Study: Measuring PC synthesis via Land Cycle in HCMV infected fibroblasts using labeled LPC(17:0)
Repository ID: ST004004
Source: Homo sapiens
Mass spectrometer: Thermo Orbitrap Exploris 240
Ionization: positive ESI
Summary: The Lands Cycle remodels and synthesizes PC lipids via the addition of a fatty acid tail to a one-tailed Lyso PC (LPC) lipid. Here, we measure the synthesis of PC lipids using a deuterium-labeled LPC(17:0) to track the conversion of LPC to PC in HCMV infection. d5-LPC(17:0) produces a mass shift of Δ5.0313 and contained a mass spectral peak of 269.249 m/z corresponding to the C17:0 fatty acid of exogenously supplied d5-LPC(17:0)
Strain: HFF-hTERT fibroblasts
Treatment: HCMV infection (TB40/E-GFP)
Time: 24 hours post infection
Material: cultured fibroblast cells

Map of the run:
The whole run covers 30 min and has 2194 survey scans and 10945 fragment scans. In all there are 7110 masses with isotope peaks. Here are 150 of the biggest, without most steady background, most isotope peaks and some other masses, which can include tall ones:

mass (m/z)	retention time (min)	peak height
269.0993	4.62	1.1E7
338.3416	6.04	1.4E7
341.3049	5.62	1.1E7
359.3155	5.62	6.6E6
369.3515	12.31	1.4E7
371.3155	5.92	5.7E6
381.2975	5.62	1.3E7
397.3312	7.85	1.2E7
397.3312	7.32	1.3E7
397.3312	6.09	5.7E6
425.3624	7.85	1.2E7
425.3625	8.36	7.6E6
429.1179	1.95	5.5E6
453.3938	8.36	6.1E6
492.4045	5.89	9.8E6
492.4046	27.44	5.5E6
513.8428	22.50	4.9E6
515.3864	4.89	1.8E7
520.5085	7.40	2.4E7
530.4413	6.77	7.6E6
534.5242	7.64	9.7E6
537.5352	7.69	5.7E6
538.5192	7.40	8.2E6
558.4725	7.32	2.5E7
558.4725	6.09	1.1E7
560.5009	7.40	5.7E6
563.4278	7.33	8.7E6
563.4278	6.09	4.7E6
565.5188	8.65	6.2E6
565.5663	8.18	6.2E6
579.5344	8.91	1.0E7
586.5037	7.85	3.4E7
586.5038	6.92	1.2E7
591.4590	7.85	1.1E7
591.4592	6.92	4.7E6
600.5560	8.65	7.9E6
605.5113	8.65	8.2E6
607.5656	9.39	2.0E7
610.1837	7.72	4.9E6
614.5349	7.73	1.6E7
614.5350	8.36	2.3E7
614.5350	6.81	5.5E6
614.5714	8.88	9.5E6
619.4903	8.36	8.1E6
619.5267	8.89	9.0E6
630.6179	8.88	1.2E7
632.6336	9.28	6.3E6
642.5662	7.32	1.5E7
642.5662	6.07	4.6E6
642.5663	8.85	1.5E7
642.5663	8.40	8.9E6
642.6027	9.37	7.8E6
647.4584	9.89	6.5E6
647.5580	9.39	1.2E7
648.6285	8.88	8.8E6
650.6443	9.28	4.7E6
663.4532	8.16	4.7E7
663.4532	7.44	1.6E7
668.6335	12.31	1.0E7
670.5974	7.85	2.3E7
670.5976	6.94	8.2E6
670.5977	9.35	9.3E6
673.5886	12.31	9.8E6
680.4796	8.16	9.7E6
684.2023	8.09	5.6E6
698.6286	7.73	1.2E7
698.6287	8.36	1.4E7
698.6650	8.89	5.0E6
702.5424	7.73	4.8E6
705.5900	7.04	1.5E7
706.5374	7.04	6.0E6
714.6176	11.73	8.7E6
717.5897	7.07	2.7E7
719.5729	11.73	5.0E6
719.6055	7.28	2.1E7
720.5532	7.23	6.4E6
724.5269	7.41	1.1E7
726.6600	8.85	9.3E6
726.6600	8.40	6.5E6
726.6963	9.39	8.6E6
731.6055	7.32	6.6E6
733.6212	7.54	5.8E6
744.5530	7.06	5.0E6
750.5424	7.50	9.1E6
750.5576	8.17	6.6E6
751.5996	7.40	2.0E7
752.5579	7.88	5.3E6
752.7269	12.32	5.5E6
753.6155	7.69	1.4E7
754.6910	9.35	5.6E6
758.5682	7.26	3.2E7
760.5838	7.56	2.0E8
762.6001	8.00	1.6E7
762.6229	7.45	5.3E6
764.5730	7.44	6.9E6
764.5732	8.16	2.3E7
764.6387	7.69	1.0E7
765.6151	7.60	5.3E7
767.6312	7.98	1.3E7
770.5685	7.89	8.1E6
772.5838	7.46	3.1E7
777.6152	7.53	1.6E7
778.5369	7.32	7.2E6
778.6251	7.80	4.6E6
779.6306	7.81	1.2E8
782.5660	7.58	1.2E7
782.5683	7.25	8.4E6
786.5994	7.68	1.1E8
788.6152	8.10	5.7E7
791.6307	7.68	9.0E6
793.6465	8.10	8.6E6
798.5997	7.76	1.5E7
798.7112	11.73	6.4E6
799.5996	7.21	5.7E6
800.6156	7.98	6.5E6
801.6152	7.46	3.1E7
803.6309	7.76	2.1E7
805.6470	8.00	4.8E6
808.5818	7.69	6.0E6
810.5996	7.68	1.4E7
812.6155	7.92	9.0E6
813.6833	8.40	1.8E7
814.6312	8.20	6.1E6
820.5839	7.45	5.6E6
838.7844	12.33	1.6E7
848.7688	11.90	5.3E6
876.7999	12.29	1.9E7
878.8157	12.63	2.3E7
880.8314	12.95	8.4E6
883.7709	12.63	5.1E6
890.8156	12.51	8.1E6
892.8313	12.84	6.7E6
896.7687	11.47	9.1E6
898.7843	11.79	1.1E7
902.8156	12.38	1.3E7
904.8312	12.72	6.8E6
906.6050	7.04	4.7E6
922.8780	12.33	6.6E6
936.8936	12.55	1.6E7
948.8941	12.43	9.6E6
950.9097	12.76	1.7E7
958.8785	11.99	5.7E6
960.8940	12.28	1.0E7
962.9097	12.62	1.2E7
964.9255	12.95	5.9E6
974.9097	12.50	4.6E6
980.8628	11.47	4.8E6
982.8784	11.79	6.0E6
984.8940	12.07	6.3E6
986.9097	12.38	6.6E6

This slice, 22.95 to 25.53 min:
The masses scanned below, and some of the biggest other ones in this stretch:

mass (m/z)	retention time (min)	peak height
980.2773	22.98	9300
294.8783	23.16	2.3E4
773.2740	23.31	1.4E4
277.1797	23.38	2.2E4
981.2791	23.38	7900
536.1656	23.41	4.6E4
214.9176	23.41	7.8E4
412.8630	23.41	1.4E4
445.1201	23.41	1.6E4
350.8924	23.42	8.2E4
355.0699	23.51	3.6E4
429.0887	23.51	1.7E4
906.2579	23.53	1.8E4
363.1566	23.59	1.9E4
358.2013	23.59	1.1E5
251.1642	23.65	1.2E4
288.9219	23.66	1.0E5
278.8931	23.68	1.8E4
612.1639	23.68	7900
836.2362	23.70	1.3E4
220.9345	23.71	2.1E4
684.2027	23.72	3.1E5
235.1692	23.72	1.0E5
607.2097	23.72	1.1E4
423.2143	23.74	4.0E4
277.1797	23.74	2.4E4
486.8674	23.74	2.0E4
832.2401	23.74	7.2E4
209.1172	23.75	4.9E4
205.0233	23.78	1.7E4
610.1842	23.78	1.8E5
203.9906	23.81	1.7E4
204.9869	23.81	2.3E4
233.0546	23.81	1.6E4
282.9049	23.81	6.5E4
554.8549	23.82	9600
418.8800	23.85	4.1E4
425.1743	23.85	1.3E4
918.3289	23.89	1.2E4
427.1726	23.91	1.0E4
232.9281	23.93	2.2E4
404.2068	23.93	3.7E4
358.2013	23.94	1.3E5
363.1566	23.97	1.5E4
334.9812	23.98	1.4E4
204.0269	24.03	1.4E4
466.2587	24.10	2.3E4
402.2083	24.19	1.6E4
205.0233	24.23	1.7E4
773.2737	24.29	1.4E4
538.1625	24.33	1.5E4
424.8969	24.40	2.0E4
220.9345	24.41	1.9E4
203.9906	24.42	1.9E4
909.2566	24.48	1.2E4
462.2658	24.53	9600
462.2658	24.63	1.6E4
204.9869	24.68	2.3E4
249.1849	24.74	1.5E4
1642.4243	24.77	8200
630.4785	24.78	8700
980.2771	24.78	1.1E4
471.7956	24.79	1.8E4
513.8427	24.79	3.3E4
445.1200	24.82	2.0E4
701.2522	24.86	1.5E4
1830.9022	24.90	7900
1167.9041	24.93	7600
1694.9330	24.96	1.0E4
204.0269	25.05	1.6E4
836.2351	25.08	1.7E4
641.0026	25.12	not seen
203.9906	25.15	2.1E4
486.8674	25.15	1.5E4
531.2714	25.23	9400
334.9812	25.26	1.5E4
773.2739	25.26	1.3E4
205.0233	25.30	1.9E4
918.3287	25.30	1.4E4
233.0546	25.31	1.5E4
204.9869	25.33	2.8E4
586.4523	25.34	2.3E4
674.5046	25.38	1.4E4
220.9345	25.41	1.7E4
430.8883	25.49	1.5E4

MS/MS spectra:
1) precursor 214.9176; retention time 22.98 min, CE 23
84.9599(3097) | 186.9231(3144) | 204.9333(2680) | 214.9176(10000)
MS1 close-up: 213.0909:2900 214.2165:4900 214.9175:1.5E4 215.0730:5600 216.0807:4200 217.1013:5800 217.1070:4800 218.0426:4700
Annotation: Reads as inorganic or metal-containing ion. (p = 0.80)

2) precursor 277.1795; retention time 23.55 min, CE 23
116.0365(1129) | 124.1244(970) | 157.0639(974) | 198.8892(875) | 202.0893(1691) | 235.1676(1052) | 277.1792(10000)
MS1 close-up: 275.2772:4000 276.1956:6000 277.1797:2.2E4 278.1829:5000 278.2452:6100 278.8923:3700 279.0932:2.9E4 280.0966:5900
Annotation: Ion formula probably C17H25O3+. A better scan would help confirm this.

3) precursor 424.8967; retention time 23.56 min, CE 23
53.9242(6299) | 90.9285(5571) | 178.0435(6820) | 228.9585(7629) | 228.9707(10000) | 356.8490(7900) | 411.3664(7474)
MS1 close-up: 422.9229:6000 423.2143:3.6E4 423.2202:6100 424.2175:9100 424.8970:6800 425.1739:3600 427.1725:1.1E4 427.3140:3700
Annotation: Reads as inorganic or metal-containing ion. (p = 0.65) The spectrum may be mixed.

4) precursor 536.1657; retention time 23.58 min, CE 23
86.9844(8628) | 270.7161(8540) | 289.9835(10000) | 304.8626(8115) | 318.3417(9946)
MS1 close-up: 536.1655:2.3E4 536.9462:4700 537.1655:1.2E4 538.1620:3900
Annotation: Reads as siloxane background ion. A better scan would help confirm this. (p = 0.93)

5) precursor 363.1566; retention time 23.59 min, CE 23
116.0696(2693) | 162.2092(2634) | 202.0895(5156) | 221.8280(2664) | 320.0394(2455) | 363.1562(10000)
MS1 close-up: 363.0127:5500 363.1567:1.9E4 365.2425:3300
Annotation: Ion formula probably C21H24NaO4+. This ion alone may not settle the call. Some main peaks are unassigned, so the spectrum may be mixed.

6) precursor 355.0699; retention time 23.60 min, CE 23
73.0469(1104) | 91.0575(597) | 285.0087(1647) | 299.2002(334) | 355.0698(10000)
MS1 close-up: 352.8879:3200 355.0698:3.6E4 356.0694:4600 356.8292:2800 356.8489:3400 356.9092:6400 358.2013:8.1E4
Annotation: Reads as siloxane background ion. (p = 0.95)

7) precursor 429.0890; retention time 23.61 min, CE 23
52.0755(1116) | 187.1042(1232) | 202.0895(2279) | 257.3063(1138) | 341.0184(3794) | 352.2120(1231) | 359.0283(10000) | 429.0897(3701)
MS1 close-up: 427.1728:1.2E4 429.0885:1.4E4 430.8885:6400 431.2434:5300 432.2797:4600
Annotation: Reads as siloxane background ion. A better scan would help confirm this. (p = 0.93)

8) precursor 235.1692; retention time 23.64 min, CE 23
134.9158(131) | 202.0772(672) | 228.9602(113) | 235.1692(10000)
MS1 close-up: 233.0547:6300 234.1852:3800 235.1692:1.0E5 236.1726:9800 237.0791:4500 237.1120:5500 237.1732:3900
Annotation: Ion formula probably C15H23O2+. A better scan would help confirm this.

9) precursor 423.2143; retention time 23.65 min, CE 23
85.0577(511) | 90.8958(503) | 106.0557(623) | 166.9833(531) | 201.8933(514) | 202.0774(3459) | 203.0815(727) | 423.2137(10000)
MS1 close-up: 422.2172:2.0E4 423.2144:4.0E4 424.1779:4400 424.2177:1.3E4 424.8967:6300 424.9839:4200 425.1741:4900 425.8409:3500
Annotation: Ion formula probably C24H32NaO5+. This ion alone may not settle the call. (p = 0.66).
Peaks: 202.0774 C16H10+•; 423.2137 C24H32NaO5+ precursor

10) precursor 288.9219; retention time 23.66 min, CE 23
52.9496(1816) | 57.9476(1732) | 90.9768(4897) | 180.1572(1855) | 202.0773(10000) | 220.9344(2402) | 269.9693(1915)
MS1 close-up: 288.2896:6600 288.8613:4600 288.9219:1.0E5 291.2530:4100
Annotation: Reads as inorganic or metal-containing ion. A better scan would help confirm this. (p = 0.78)

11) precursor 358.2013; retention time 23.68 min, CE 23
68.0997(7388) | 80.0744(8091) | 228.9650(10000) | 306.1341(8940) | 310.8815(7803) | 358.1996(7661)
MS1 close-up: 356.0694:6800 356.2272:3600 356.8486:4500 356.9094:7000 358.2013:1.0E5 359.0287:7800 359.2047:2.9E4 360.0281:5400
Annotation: Ion formula probably C21H28NO4+. Some main peaks are unassigned, so the spectrum may be mixed.

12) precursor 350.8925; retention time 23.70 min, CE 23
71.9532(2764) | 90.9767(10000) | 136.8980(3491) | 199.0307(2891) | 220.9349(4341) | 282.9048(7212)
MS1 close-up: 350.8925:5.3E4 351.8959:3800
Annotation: Reads as inorganic or metal-containing ion. (p = 0.80)

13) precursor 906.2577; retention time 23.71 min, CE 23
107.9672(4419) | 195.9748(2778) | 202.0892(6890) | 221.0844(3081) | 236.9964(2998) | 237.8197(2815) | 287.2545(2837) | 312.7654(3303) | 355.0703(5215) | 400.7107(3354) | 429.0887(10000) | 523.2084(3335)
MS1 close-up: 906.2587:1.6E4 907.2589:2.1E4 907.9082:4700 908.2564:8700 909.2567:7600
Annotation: Reads as siloxane background ion. A better scan would help confirm this. (p = 0.93)

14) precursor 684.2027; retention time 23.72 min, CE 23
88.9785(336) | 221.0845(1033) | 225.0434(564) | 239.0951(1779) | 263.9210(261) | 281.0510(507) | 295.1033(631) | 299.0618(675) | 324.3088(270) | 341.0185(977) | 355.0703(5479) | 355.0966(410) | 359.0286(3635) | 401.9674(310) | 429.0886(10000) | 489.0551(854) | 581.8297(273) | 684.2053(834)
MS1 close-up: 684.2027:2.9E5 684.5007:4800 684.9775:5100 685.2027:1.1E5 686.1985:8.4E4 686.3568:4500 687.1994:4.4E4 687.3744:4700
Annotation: Reads as siloxane background ion. (p = 0.95)

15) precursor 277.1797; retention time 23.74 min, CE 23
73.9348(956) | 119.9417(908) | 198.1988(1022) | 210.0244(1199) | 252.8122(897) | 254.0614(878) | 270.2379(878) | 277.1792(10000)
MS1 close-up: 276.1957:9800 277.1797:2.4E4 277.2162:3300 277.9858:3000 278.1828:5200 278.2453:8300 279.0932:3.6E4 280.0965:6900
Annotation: Ion formula probably C17H25O3+. A better scan would help confirm this.

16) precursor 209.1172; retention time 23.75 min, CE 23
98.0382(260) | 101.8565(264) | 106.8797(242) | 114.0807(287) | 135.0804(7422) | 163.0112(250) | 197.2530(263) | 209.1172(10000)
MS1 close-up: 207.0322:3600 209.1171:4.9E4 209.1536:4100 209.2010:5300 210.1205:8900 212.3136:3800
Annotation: Ion formula probably C12H17O3+. (p = 0.83).
Peaks: 135.0804 C9H11O+; 209.1172 C12H17O3+ precursor
Chance of each structure for C12H16O3 [M+H]+: ethyl 2-(4-methoxyphenyl)propanoate, CCOC(=O)C(C)c1ccc(OC)cc1 12%; none of these 88%

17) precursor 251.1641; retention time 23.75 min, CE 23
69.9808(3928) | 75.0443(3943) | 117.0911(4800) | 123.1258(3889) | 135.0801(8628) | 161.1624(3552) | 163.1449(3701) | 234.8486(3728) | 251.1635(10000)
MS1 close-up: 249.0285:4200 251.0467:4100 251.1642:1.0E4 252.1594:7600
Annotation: Ion formula probably C15H23O3+.

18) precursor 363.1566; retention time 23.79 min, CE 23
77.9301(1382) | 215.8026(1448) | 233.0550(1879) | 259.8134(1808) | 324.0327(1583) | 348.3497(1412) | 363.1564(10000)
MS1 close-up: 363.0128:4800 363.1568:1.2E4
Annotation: Ion formula probably C21H24NaO4+. This ion alone may not settle the call.

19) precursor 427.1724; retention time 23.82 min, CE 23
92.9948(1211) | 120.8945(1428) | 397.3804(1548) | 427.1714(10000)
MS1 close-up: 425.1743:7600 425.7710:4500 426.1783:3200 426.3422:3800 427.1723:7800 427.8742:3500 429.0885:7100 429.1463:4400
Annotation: Ion formula probably C22H28NaO7+.

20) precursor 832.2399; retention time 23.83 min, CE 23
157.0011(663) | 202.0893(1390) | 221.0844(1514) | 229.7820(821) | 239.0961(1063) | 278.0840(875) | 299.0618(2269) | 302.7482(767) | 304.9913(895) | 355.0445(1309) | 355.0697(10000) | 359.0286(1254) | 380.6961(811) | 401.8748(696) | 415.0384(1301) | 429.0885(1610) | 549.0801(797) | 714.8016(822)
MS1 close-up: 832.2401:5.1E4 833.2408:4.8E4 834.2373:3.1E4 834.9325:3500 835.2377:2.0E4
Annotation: Reads as siloxane background ion. (p = 0.95)

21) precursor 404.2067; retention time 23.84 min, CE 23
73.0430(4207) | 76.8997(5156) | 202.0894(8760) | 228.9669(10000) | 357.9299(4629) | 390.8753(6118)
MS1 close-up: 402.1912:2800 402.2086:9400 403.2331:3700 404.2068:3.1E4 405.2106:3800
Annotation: Ion formula probably C22H30NO6+. A better scan would help confirm this. Some main peaks are unassigned, so the spectrum may be mixed.

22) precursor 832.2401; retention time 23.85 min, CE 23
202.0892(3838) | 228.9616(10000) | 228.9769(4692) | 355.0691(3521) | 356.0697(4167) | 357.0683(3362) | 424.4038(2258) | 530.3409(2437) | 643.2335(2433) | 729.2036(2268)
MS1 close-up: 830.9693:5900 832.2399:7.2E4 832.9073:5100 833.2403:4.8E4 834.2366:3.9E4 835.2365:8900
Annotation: Reads as siloxane background ion. A better scan would help confirm this. (p = 0.93)

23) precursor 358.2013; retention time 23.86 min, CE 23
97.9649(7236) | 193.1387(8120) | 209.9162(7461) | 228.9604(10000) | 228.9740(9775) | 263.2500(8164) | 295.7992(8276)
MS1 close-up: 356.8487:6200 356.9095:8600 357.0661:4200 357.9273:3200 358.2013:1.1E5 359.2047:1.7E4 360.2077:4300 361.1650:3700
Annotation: Ion formula probably C21H28NO4+. A better scan would help confirm this. Some main peaks are unassigned, so the spectrum may be mixed.

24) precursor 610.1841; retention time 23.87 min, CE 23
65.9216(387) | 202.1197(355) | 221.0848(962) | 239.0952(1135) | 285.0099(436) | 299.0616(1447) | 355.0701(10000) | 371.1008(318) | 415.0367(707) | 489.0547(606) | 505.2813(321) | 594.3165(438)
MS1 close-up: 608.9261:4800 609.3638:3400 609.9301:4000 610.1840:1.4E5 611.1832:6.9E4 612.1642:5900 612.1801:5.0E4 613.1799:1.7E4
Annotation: Reads as siloxane background ion. (p = 0.95)

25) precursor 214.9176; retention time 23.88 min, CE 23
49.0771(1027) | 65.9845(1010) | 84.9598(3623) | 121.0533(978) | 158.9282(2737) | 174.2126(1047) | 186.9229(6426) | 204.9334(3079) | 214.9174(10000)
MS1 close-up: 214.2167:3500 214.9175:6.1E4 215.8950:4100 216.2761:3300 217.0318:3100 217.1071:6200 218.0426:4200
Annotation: Reads as inorganic or metal-containing ion. (p = 0.80)

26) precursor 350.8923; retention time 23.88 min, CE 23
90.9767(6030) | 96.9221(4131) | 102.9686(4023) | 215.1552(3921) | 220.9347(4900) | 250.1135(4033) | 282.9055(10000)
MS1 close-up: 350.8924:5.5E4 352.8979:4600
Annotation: Reads as inorganic or metal-containing ion. (p = 0.65)

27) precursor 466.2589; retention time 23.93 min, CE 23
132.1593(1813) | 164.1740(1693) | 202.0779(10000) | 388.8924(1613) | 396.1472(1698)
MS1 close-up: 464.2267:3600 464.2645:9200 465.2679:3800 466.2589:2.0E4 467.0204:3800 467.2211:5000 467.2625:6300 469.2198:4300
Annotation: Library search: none. Ranked ion formulas (unconfirmed): C28H36NO5+ 0.13.

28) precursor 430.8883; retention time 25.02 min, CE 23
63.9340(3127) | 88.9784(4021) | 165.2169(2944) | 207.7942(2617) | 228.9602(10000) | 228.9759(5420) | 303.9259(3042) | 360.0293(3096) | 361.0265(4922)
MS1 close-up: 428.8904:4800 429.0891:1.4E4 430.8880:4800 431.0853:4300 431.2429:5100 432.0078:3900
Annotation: Reads as inorganic or metal-containing ion. (p = 0.65) The spectrum may be mixed.

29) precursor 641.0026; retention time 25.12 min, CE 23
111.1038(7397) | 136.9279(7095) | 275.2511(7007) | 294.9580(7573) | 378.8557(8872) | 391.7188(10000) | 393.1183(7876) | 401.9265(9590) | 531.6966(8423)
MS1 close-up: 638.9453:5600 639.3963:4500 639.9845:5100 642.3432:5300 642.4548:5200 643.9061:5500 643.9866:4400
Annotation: Reads as inorganic or metal-containing ion. (p = 0.65)

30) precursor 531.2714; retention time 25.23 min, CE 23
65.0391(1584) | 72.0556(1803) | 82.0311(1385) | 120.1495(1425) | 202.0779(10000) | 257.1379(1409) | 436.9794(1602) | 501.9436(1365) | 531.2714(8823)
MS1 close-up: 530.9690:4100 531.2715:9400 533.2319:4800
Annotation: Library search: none. Formula: undetermined.

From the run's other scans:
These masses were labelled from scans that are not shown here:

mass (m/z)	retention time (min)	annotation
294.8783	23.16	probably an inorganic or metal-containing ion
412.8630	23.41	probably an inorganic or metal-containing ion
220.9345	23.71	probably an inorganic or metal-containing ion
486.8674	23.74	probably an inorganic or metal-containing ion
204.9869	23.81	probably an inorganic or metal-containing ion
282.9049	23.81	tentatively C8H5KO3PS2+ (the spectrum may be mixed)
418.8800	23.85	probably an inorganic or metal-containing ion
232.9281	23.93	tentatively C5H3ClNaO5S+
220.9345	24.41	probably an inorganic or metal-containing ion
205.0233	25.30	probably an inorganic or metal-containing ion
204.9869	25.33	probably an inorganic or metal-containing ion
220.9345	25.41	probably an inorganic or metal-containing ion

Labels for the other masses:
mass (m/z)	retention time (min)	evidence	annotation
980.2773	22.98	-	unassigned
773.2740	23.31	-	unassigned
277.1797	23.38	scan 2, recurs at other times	tentatively C17H25O3+ (perhaps background, or a peak's tail)
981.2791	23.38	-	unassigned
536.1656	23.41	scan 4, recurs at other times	probably a siloxane background ion (perhaps background, or a peak's tail)
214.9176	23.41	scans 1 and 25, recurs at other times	probably an inorganic or metal-containing ion (perhaps background, or a peak's tail)
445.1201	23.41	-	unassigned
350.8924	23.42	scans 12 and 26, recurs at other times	probably an inorganic or metal-containing ion (perhaps background, or a peak's tail)
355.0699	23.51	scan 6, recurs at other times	probably a siloxane background ion (perhaps background, or a peak's tail)
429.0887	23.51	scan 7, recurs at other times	probably a siloxane background ion (perhaps background, or a peak's tail)
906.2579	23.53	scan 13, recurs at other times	probably a siloxane background ion (perhaps background, or a peak's tail)
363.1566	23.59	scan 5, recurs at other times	tentatively C21H24NaO4+ (the spectrum may be mixed) (perhaps background, or a peak's tail)
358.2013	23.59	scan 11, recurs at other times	tentatively C21H28NO4+ (the spectrum may be mixed) (perhaps background, or a peak's tail)
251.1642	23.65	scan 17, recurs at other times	tentatively C15H23O3+ (perhaps background, or a peak's tail)
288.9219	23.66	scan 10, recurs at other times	probably an inorganic or metal-containing ion (perhaps background, or a peak's tail)
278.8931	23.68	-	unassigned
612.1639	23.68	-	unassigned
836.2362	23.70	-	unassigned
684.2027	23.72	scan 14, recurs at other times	probably a siloxane background ion (perhaps background, or a peak's tail)
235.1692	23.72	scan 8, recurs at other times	tentatively C15H23O2+ (perhaps background, or a peak's tail)
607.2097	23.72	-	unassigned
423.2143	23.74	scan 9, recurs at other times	tentatively C24H32NaO5+ (perhaps background, or a peak's tail)
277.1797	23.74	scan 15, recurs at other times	tentatively C17H25O3+ (perhaps background, or a peak's tail)
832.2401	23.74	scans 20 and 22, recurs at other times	probably a siloxane background ion (perhaps background, or a peak's tail)
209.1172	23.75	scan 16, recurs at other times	tentatively C12H17O3+ (perhaps background, or a peak's tail)
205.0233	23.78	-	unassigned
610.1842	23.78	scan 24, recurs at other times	probably a siloxane background ion (perhaps background, or a peak's tail)
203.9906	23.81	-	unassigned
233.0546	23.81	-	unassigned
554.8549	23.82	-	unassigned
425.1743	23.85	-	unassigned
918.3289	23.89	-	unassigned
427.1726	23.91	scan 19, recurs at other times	tentatively C22H28NaO7+ (perhaps background, or a peak's tail)
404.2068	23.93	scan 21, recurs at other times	tentatively C22H30NO6+ (the spectrum may be mixed) (perhaps background, or a peak's tail)
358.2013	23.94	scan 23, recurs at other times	tentatively C21H28NO4+ (the spectrum may be mixed) (perhaps background, or a peak's tail)
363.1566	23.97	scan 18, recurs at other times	tentatively C21H24NaO4+ (perhaps background, or a peak's tail)
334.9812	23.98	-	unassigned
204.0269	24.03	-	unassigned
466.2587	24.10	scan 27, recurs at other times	unassigned (perhaps background, or a peak's tail)
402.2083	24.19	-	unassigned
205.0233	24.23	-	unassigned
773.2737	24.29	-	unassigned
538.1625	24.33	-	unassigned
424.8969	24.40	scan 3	probably an inorganic or metal-containing ion
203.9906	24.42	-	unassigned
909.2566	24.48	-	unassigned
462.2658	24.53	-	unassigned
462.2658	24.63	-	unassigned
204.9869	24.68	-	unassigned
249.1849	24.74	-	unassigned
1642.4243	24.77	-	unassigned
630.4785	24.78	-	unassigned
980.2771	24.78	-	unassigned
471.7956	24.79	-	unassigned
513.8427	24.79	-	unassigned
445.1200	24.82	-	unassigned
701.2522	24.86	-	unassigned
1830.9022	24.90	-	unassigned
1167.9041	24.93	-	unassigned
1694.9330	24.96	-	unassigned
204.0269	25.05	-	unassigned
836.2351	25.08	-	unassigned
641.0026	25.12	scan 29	probably an inorganic or metal-containing ion (not in the survey scan, so doubtful)
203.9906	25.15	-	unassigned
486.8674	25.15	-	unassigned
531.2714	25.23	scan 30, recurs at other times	unassigned (perhaps background, or a peak's tail)
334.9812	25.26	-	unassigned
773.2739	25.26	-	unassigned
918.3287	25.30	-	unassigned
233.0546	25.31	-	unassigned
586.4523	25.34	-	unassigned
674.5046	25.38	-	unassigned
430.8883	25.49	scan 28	probably an inorganic or metal-containing ion